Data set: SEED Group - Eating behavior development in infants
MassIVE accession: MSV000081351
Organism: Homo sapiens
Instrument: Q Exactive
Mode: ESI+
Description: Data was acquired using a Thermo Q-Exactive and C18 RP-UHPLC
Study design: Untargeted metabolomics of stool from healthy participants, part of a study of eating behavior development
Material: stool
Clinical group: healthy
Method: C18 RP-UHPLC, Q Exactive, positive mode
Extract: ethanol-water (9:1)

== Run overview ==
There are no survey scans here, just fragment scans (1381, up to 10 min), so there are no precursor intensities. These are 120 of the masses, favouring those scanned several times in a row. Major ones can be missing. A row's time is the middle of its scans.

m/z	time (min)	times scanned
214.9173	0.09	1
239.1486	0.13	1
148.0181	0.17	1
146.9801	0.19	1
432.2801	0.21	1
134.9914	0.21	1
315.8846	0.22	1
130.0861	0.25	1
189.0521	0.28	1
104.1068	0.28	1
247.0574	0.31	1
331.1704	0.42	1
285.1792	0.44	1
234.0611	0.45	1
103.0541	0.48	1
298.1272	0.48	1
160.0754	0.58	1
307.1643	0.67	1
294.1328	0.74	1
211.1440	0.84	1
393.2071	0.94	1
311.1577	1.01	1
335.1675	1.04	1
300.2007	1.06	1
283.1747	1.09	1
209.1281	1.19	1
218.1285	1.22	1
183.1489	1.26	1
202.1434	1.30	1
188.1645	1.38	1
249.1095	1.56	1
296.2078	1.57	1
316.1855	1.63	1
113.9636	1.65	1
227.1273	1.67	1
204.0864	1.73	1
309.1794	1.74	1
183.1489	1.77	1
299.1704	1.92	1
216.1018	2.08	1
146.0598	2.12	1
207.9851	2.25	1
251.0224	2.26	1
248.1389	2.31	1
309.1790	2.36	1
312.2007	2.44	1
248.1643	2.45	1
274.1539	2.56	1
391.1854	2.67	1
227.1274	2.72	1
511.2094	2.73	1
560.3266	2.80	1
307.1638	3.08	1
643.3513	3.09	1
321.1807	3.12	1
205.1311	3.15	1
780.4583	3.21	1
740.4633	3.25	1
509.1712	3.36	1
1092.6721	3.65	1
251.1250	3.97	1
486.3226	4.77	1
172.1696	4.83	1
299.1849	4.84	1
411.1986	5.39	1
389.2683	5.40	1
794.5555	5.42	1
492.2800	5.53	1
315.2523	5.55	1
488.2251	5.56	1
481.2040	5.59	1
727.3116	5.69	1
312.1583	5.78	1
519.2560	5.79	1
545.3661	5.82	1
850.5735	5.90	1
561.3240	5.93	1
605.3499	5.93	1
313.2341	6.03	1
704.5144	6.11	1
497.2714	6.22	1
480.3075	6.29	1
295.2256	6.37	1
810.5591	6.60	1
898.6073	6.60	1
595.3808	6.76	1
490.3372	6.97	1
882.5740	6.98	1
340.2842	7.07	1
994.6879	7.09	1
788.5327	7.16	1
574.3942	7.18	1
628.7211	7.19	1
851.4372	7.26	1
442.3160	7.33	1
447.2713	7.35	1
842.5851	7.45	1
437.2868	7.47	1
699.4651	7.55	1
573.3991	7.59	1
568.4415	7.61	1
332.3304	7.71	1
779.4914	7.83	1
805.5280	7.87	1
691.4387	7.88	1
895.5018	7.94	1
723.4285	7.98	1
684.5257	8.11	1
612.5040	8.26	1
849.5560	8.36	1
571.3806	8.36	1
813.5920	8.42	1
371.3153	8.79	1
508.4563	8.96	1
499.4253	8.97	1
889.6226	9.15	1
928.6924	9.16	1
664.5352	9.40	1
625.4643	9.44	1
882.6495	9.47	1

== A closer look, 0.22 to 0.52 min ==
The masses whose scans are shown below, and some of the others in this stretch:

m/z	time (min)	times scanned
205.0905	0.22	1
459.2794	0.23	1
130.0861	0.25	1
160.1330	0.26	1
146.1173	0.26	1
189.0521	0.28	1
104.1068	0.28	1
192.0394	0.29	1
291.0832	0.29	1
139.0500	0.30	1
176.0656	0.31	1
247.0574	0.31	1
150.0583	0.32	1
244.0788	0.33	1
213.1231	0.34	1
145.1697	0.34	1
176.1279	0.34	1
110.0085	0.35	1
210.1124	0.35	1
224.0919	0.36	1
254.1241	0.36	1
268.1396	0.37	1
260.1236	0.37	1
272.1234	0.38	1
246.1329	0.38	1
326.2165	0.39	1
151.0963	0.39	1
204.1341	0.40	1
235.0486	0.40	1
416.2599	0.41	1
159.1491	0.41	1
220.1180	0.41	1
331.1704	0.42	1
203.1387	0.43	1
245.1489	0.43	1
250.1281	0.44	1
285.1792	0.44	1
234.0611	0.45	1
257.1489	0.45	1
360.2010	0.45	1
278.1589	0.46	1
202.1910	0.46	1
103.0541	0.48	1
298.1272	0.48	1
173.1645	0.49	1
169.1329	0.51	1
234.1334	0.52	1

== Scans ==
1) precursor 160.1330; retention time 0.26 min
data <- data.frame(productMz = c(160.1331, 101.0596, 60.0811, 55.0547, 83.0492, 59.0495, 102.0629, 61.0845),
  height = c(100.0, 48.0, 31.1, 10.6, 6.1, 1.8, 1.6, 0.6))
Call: Ion formula C8H18NO2+; adduct and structure open.
Peak assignments: 55.0547: C4H7+; 60.0811: C3H10N+; 83.0492: C5H7O+; 101.0596: C5H9O2+; 160.1331: precursor

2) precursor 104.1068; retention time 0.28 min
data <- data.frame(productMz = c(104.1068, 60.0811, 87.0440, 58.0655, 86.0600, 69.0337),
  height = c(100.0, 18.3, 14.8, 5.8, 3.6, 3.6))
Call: [M]+ of C5H14NO: Choline, C[N+](C)(C)CCO. Likely class: Organonitrogen compounds.
Peak assignments: 58.0655: C3H8N+ dimethyliminium; 60.0811: C3H10N+ protonated trimethylamine; 104.1068: precursor
Structure candidates for C5H14NO [M]+, most likely first: Choline, C[N+](C)(C)CCO 96%; something else 4%

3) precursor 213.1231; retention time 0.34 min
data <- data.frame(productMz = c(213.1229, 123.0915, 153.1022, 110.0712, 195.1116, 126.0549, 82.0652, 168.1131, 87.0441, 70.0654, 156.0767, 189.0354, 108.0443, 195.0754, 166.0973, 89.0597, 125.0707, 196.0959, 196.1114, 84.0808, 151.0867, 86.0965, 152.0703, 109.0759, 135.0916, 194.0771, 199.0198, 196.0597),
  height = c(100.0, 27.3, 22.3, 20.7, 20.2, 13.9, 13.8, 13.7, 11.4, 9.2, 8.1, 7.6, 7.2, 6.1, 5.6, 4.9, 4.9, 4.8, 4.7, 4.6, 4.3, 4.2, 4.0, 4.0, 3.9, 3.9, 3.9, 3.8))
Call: Ion formula C10H17N2O3+; adduct and structure open.
Peak assignments: 70.0654: C4H8N+; 82.0652: C5H8N+; 84.0808: C5H10N+; 86.0965: C5H12N+; 87.0441: C4H7O2+; 89.0597: C4H9O2+; 108.0443: C6H6NO+; 109.0759: C6H9N2+; 123.0915: C7H11N2+; 125.0707: C6H9N2O+; 126.0549: C6H8NO2+; 135.0916: C8H11N2+; 151.0867: C8H11N2O+; 152.0703: C8H10NO2+; 153.1022: C8H13N2O+; 196.0959: C10H14NO3+; 213.1229: precursor

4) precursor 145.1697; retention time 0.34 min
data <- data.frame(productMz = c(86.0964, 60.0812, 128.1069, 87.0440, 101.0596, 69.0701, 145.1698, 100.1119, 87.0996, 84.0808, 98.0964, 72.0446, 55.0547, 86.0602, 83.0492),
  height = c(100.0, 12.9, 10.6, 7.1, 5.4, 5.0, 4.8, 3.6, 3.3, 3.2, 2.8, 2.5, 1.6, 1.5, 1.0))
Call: Ion formula C8H21N2+; adduct and structure open. Likely class: Organonitrogen compounds.
Peak assignments: 60.0812: C3H10N+; 69.0701: C5H9+; 86.0964: C5H12N+; 145.1698: precursor
Structure candidates for C8H21N2 [M]+, most likely first: C[N+](C)(C)CCCCCN 45%; something else 55%

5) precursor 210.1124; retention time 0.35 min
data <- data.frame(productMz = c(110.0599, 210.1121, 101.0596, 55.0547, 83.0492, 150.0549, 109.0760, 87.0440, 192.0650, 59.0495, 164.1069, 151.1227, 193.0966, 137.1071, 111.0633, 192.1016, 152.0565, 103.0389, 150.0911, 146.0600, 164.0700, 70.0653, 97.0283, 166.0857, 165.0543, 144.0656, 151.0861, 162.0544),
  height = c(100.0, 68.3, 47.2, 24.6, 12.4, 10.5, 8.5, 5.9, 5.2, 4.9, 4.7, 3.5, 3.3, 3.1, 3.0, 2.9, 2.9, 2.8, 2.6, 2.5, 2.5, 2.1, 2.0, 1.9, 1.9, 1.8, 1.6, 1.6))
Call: Ion formula C11H16NO3+; adduct and structure open.
Peak assignments: 55.0547: C4H7+; 59.0495: C3H7O+; 83.0492: C5H7O+; 87.0440: C4H7O2+; 101.0596: C5H9O2+; 110.0599: C6H8NO+; 150.0549: C8H8NO2+; 164.1069: C10H14NO+; 210.1121: precursor

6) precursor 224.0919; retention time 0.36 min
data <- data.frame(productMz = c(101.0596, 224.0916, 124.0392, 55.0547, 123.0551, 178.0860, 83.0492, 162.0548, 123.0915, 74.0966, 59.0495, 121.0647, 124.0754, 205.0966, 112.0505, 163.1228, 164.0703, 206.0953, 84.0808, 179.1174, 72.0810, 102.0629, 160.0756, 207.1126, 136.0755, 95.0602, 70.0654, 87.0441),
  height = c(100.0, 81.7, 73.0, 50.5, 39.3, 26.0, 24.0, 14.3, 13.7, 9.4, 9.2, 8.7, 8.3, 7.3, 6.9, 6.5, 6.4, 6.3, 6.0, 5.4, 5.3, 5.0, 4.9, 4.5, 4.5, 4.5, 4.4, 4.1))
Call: C11H14NO4+; most likely C11H14NO4 as [M]+. No structure assigned.
Peak assignments: 55.0547: C4H7+; 59.0495: C3H7O+; 70.0654: C4H8N+; 72.0810: C4H10N+; 83.0492: C5H7O+; 84.0808: C5H10N+; 87.0441: C4H7O2+; 101.0596: C5H9O2+; 121.0647: C8H9O+; 124.0392: C6H6NO2+; 124.0754: C7H10NO+; 136.0755: C8H10NO+; 160.0756: C10H10NO+; 162.0548: C9H8NO2+; 164.0703: C9H10NO2+; 178.0860: C10H12NO2+; 224.0916: precursor
Structure candidates for C11H14NO4 [M]+, most likely first: O=C(O)CCCC[n+]1cccc(C(=O)O)c1 (in silico) 17%; something else 83%

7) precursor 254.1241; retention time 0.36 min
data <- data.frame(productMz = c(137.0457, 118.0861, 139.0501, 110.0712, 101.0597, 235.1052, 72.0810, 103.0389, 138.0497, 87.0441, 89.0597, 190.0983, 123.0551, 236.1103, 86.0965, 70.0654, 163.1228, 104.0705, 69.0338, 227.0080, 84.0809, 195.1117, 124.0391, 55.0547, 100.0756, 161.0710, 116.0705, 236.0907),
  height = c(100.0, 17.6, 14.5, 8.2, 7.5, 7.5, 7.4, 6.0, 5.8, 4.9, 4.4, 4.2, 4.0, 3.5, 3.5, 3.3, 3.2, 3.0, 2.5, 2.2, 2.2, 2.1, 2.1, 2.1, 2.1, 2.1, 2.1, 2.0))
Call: Likely Didanosine, O=c1nc[nH]c2c1ncn2C1CCC(CO)O1 or a close isomer (C10H12N4O3, [M+NH4]+).
Peak assignments: 72.0810: C4H10N+; 87.0441: C4H7O2+; 89.0597: C4H9O2+; 101.0597: C5H9O2+; 103.0389: C4H7O3+; 110.0712: C5H8N3+; 118.0861: C5H12NO2+; 137.0457: C5H5N4O+
Structure candidates for C10H12N4O3 [M+NH4]+, most likely first: Didanosine, O=c1nc[nH]c2c1ncn2C1CCC(CO)O1 44%; something else 56%

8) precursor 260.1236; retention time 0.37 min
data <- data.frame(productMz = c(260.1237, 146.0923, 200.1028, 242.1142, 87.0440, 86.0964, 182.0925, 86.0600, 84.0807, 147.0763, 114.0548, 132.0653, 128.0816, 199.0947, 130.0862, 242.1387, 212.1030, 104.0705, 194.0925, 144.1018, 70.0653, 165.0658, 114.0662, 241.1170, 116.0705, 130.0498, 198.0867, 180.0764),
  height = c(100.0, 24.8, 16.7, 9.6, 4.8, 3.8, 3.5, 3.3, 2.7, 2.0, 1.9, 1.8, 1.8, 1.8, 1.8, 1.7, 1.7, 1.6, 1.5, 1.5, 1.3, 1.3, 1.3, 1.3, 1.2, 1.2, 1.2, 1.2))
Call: Ion formula C10H18N3O5+; adduct and structure open.
Peak assignments: 70.0653: C4H8N+; 84.0807: C5H10N+; 86.0600: C4H8NO+; 86.0964: C5H12N+; 87.0440: C4H7O2+; 104.0705: C4H10NO2+; 114.0548: C5H8NO2+; 114.0662: C4H8N3O+; 116.0705: C5H10NO2+; 128.0816: C5H10N3O+; 130.0498: C5H8NO3+; 130.0862: C6H12NO2+; 132.0653: C5H10NO3+; 144.1018: C7H14NO2+; 146.0923: C5H12N3O2+; 147.0763: C5H11N2O3+; 165.0658: C8H9N2O2+; 180.0764: C8H10N3O2+; 182.0925: C8H12N3O2+; 194.0925: C9H12N3O2+; 198.0867: C8H12N3O3+; 200.1028: C8H14N3O3+; 212.1030: C9H14N3O3+; 242.1142: C10H16N3O4+; 260.1237: precursor

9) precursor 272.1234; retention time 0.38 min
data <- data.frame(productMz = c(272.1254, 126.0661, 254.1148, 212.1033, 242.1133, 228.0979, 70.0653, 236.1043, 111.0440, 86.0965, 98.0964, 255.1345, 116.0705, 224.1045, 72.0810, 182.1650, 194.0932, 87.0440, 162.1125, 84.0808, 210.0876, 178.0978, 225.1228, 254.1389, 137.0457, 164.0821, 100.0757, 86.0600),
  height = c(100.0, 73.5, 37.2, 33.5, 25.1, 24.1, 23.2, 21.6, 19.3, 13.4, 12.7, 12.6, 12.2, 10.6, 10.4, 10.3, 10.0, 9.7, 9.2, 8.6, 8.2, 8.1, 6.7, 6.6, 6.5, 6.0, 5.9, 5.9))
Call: C11H18N3O5+; most likely C11H17N3O5 as [M+H]+. No structure assigned.
Peak assignments: 70.0653: C4H8N+; 72.0810: C4H10N+; 84.0808: C5H10N+; 86.0600: C4H8NO+; 86.0965: C5H12N+; 87.0440: C4H7O2+; 98.0964: C6H12N+; 100.0757: C5H10NO+; 111.0440: C6H7O2+; 116.0705: C5H10NO2+; 126.0661: C5H8N3O+; 162.1125: C7H16NO3+; 164.0821: C8H10N3O+; 178.0978: C9H12N3O+; 210.0876: C9H12N3O3+; 212.1033: C9H14N3O3+; 228.0979: C9H14N3O4+; 242.1133: C10H16N3O4+; 272.1254: precursor
Structure candidates for C11H17N3O5 [M+H]+, most likely first: 2'-O-Methyl-5-methylcytidine, COC1C(O)C(CO)OC1n1cc(C)c(N)nc1=O 6%; CC1CC2C(O)N=C(N)NC23C(O)C(=O)OC1C3O 4%; something else 90%

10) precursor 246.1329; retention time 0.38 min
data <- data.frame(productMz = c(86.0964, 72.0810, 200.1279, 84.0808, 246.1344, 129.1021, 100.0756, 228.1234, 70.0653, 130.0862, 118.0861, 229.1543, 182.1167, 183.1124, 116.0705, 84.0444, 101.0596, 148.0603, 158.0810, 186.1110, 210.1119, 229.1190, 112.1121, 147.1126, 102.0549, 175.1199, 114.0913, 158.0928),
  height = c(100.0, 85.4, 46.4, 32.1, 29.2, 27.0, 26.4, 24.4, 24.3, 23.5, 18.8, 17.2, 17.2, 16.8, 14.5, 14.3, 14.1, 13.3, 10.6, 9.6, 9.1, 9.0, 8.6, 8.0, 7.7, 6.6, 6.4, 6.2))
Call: C11H20NO5+; most likely C11H19NO5 as [M+H]+. No structure assigned. Likely class: Carboxylic acids and derivatives.
Peak assignments: 70.0653: C4H8N+; 72.0810: C4H10N+; 84.0444: C4H6NO+; 84.0808: C5H10N+; 86.0964: C5H12N+; 100.0756: C5H10NO+; 101.0596: C5H9O2+; 102.0549: C4H8NO2+; 112.1121: C7H14N+; 114.0913: C6H12NO+; 116.0705: C5H10NO2+; 118.0861: C5H12NO2+; 130.0862: C6H12NO2+; 148.0603: C5H10NO4+; 158.0810: C7H12NO3+; 182.1167: C10H16NO2+; 200.1279: C10H18NO3+; 210.1119: C11H16NO3+; 228.1234: C11H18NO4+; 246.1344: precursor

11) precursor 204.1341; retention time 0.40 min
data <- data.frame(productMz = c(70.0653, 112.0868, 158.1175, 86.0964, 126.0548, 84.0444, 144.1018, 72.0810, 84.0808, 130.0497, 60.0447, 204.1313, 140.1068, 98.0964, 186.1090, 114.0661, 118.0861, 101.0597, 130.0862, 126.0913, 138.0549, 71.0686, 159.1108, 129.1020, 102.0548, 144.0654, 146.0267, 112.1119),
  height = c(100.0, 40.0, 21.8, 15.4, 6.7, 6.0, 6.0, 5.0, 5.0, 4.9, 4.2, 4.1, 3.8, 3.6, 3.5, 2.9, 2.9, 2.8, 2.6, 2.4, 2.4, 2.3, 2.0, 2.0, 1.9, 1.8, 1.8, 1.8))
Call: Ion formula C8H18N3O3+; adduct and structure open.
Peak assignments: 60.0447: C2H6NO+; 70.0653: C4H8N+; 72.0810: C4H10N+; 84.0444: C4H6NO+; 84.0808: C5H10N+; 86.0964: C5H12N+; 112.0868: C5H10N3+; 126.0548: C6H8NO2+; 130.0497: C5H8NO3+; 144.1018: C7H14NO2+

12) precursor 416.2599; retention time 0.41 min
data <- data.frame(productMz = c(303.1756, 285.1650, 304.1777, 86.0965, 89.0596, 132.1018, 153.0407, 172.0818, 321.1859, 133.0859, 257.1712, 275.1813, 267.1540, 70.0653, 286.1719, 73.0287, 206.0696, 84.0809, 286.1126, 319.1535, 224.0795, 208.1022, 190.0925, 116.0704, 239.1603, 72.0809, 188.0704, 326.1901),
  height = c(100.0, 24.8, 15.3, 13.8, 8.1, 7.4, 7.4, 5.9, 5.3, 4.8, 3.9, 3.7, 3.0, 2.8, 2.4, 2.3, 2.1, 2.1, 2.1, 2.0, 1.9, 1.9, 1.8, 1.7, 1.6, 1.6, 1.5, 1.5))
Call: By mass alone: 132.1018 C6H14NO2+, 89.0596 C4H9O2+, 86.0965 C5H12N+. No confident formula. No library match.

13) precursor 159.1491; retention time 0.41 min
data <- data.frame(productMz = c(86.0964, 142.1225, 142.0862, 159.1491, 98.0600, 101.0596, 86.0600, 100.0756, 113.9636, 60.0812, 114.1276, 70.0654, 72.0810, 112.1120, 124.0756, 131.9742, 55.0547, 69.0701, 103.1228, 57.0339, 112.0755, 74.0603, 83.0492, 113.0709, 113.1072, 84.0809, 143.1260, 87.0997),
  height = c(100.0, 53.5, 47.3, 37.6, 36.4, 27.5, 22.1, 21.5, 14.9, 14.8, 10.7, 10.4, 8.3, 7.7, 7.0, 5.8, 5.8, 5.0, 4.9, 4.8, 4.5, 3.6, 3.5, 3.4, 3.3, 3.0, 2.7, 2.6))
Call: C8H19N2O+; most likely C8H18N2O as [M+H]+. No structure assigned.
Peak assignments: 55.0547: C4H7+; 57.0339: C3H5O+; 60.0812: C3H10N+; 69.0701: C5H9+; 70.0654: C4H8N+; 72.0810: C4H10N+; 86.0600: C4H8NO+; 86.0964: C5H12N+; 100.0756: C5H10NO+; 103.1228: C5H15N2+; 112.1120: C7H14N+; 114.1276: C7H16N+; 142.1225: C8H16NO+; 159.1491: precursor
Structure candidates for C8H18N2O [M+H]+, most likely first: C3:0 Cadaverine, CCC(=O)NCCCCCN 22%; something else 78%

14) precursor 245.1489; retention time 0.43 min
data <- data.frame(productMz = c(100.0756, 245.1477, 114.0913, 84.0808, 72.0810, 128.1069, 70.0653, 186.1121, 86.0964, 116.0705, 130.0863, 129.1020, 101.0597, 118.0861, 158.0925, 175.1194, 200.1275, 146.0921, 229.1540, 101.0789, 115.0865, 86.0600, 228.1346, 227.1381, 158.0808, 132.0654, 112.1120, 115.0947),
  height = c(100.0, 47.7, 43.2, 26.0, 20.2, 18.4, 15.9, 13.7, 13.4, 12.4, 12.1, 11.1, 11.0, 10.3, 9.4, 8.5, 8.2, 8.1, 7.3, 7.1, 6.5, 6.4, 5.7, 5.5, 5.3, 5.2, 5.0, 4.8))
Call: Ion formula C11H21N2O4+; adduct and structure open. Likely class: Carboxylic acids and derivatives. A better scan would help confirm this.
Peak assignments: 70.0653: C4H8N+; 72.0810: C4H10N+; 84.0808: C5H10N+; 86.0600: C4H8NO+; 86.0964: C5H12N+; 100.0756: C5H10NO+; 101.0597: C5H9O2+; 112.1120: C7H14N+; 114.0913: C6H12NO+; 115.0865: C5H11N2O+; 116.0705: C5H10NO2+; 118.0861: C5H12NO2+; 128.1069: C7H14NO+; 129.1020: C6H13N2O+; 130.0863: C6H12NO2+; 132.0654: C5H10NO3+; 158.0808: C7H12NO3+; 186.1121: C9H16NO3+; 200.1275: C10H18NO3+; 227.1381: C11H19N2O3+; 245.1477: precursor

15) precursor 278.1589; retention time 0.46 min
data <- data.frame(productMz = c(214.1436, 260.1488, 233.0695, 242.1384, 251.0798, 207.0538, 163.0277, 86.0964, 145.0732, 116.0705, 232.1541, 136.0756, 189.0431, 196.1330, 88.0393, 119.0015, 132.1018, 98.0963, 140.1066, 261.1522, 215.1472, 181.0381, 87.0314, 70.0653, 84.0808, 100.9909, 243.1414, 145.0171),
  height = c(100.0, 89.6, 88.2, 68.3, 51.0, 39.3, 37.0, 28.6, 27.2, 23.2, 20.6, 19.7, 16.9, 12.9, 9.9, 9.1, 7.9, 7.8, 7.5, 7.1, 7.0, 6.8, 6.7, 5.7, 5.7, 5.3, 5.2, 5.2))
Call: C12H24NO6+; most likely C12H23NO6 as [M+H]+. No structure assigned.
Peak assignments: 70.0653: C4H8N+; 84.0808: C5H10N+; 86.0964: C5H12N+; 88.0393: C3H6NO2+; 98.0963: C6H12N+; 116.0705: C5H10NO2+; 132.1018: C6H14NO2+; 136.0756: C8H10NO+; 140.1066: C8H14NO+; 196.1330: C11H18NO2+; 214.1436: C11H20NO3+; 232.1541: C11H22NO4+; 242.1384: C12H20NO4+; 260.1488: C12H22NO5+

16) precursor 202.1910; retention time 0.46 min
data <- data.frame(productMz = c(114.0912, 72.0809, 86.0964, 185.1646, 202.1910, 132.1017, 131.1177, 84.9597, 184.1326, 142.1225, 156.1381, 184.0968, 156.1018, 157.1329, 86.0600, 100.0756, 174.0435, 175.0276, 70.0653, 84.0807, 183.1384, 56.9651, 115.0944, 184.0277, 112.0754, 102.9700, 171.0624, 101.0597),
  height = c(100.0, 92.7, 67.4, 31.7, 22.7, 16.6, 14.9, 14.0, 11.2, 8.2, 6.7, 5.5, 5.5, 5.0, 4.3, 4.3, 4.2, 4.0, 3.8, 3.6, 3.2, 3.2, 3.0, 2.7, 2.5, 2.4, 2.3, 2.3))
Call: Level 3: related to the [M+H]+ ion of N1-Acetylspermidine, CC(=O)NCCCNCCCCN, with +CH2 (+14.0157 Da). (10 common, 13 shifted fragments) So [M+H]+ of C10H23N3O. The scaffold is a hypothesis.
Peak assignments: 70.0653: C4H8N+; 72.0809: C4H10N+; 84.0807: C5H10N+; 86.0600: C4H8NO+; 86.0964: C5H12N+; 100.0756: C5H10NO+; 114.0912: C6H12NO+; 131.1177: C6H15N2O+; 142.1225: C8H16NO+; 156.1381: C9H18NO+; 157.1329: C8H17N2O+; 185.1646: C10H21N2O+; 202.1910: precursor

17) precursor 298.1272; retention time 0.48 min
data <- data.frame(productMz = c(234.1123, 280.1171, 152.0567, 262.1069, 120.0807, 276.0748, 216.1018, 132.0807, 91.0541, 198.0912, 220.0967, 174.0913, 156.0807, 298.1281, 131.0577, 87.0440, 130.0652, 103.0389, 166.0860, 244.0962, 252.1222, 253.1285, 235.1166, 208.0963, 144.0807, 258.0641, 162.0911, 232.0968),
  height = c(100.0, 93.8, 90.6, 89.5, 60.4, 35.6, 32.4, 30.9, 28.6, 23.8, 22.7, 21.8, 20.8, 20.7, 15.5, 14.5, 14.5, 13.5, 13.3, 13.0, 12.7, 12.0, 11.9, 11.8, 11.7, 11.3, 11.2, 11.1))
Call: C14H20NO6+; most likely C14H19NO6 as [M+H]+. No structure assigned. Likely class: Carboxylic acids and derivatives.
Peak assignments: 87.0440: C4H7O2+; 91.0541: C7H7+; 103.0389: C4H7O3+; 120.0807: C8H10N+; 130.0652: C9H8N+; 132.0807: C9H10N+; 144.0807: C10H10N+; 156.0807: C11H10N+; 162.0911: C10H12NO+; 166.0860: C9H12NO2+; 174.0913: C11H12NO+; 198.0912: C13H12NO+; 208.0963: C11H14NO3+; 216.1018: C13H14NO2+; 220.0967: C12H14NO3+; 232.0968: C13H14NO3+; 234.1123: C13H16NO3+; 244.0962: C14H14NO3+; 252.1222: C13H18NO4+; 262.1069: C14H16NO4+; 280.1171: C14H18NO5+; 298.1281: precursor
Structure candidates for C14H19NO6 [M+H]+, most likely first: O=C(O)C(Cc1ccccc1)NCC1(O)OCC(O)C1O 24%; O=C(O)C(Cc1ccccc1)NCC(=O)C(O)C(O)CO 19%; something else 57%

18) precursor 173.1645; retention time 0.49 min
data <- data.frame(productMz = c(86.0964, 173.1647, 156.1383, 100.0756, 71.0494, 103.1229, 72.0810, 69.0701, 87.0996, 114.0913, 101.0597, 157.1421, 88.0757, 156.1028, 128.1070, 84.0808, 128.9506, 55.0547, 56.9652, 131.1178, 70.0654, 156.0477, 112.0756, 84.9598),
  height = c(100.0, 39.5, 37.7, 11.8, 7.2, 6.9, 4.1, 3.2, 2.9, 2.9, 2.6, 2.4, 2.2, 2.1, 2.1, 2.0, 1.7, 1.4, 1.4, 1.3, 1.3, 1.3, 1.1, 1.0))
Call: C9H21N2O+; most likely C9H20N2O as [M+H]+. No structure assigned. Likely class: Carboximidic acids and derivatives.
Peak assignments: 71.0494: C4H7O+; 72.0810: C4H10N+; 86.0964: C5H12N+; 100.0756: C5H10NO+; 103.1229: C5H15N2+; 156.1383: C9H18NO+; 173.1647: precursor
Structure candidates for C9H20N2O [M+H]+, most likely first: N-(5-aminopentyl)butanamide, CCCC(=O)NCCCCCN (in silico) 11%; N-(5-aminopentyl)-2-methylpropanamide, CC(C)C(=O)NCCCCCN 5%; something else 84%

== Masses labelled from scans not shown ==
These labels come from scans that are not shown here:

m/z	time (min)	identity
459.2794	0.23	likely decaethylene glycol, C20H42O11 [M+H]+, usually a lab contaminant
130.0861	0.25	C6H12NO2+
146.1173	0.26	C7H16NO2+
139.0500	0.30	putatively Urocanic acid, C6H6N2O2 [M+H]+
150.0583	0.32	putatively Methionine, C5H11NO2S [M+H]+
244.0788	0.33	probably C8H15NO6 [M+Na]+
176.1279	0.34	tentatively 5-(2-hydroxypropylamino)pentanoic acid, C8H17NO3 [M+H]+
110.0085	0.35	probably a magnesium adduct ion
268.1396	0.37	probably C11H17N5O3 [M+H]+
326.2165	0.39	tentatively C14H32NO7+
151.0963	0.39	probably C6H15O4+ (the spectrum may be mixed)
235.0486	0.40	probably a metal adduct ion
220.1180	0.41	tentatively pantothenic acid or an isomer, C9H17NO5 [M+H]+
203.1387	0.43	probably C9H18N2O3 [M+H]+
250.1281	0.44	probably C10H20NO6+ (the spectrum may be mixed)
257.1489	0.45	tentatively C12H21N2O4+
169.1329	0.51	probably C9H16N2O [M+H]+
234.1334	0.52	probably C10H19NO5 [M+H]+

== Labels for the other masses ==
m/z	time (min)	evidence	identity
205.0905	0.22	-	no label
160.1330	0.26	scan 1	C8H18NO2+
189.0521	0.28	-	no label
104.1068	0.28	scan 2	Choline, C5H14NO [M]+
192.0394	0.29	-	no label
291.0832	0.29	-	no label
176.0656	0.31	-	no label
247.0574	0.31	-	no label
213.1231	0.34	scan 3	C10H17N2O3+
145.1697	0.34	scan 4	C8H21N2+
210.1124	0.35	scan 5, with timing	probably [M+H-2H2O]+ of the molecule that gives 246.1329 (C11H19NO5)
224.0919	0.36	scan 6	probably C11H14NO4 [M]+
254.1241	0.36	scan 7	likely Didanosine or an isomer, C10H12N4O3 [M+NH4]+
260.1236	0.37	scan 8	C10H18N3O5+
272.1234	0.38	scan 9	probably C11H17N3O5 [M+H]+
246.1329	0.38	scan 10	probably C11H19NO5 [M+H]+
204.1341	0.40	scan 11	C8H18N3O3+
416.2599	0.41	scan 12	no label
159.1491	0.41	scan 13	probably C8H18N2O [M+H]+
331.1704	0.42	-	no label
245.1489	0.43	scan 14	probably C11H21N2O4+
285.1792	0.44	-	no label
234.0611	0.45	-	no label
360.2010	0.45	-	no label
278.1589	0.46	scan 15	probably C12H23NO6 [M+H]+
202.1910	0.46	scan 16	probably C10H23N3O [M+H]+
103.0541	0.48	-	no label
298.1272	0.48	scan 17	probably C14H19NO6 [M+H]+
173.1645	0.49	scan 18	probably C9H20N2O [M+H]+

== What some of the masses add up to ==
- At 0.38 min, 2 masses probably come from one molecule, C11H19NO5: 246.1329 [M+H]+ and 210.1124 [M+H-2H2O]+.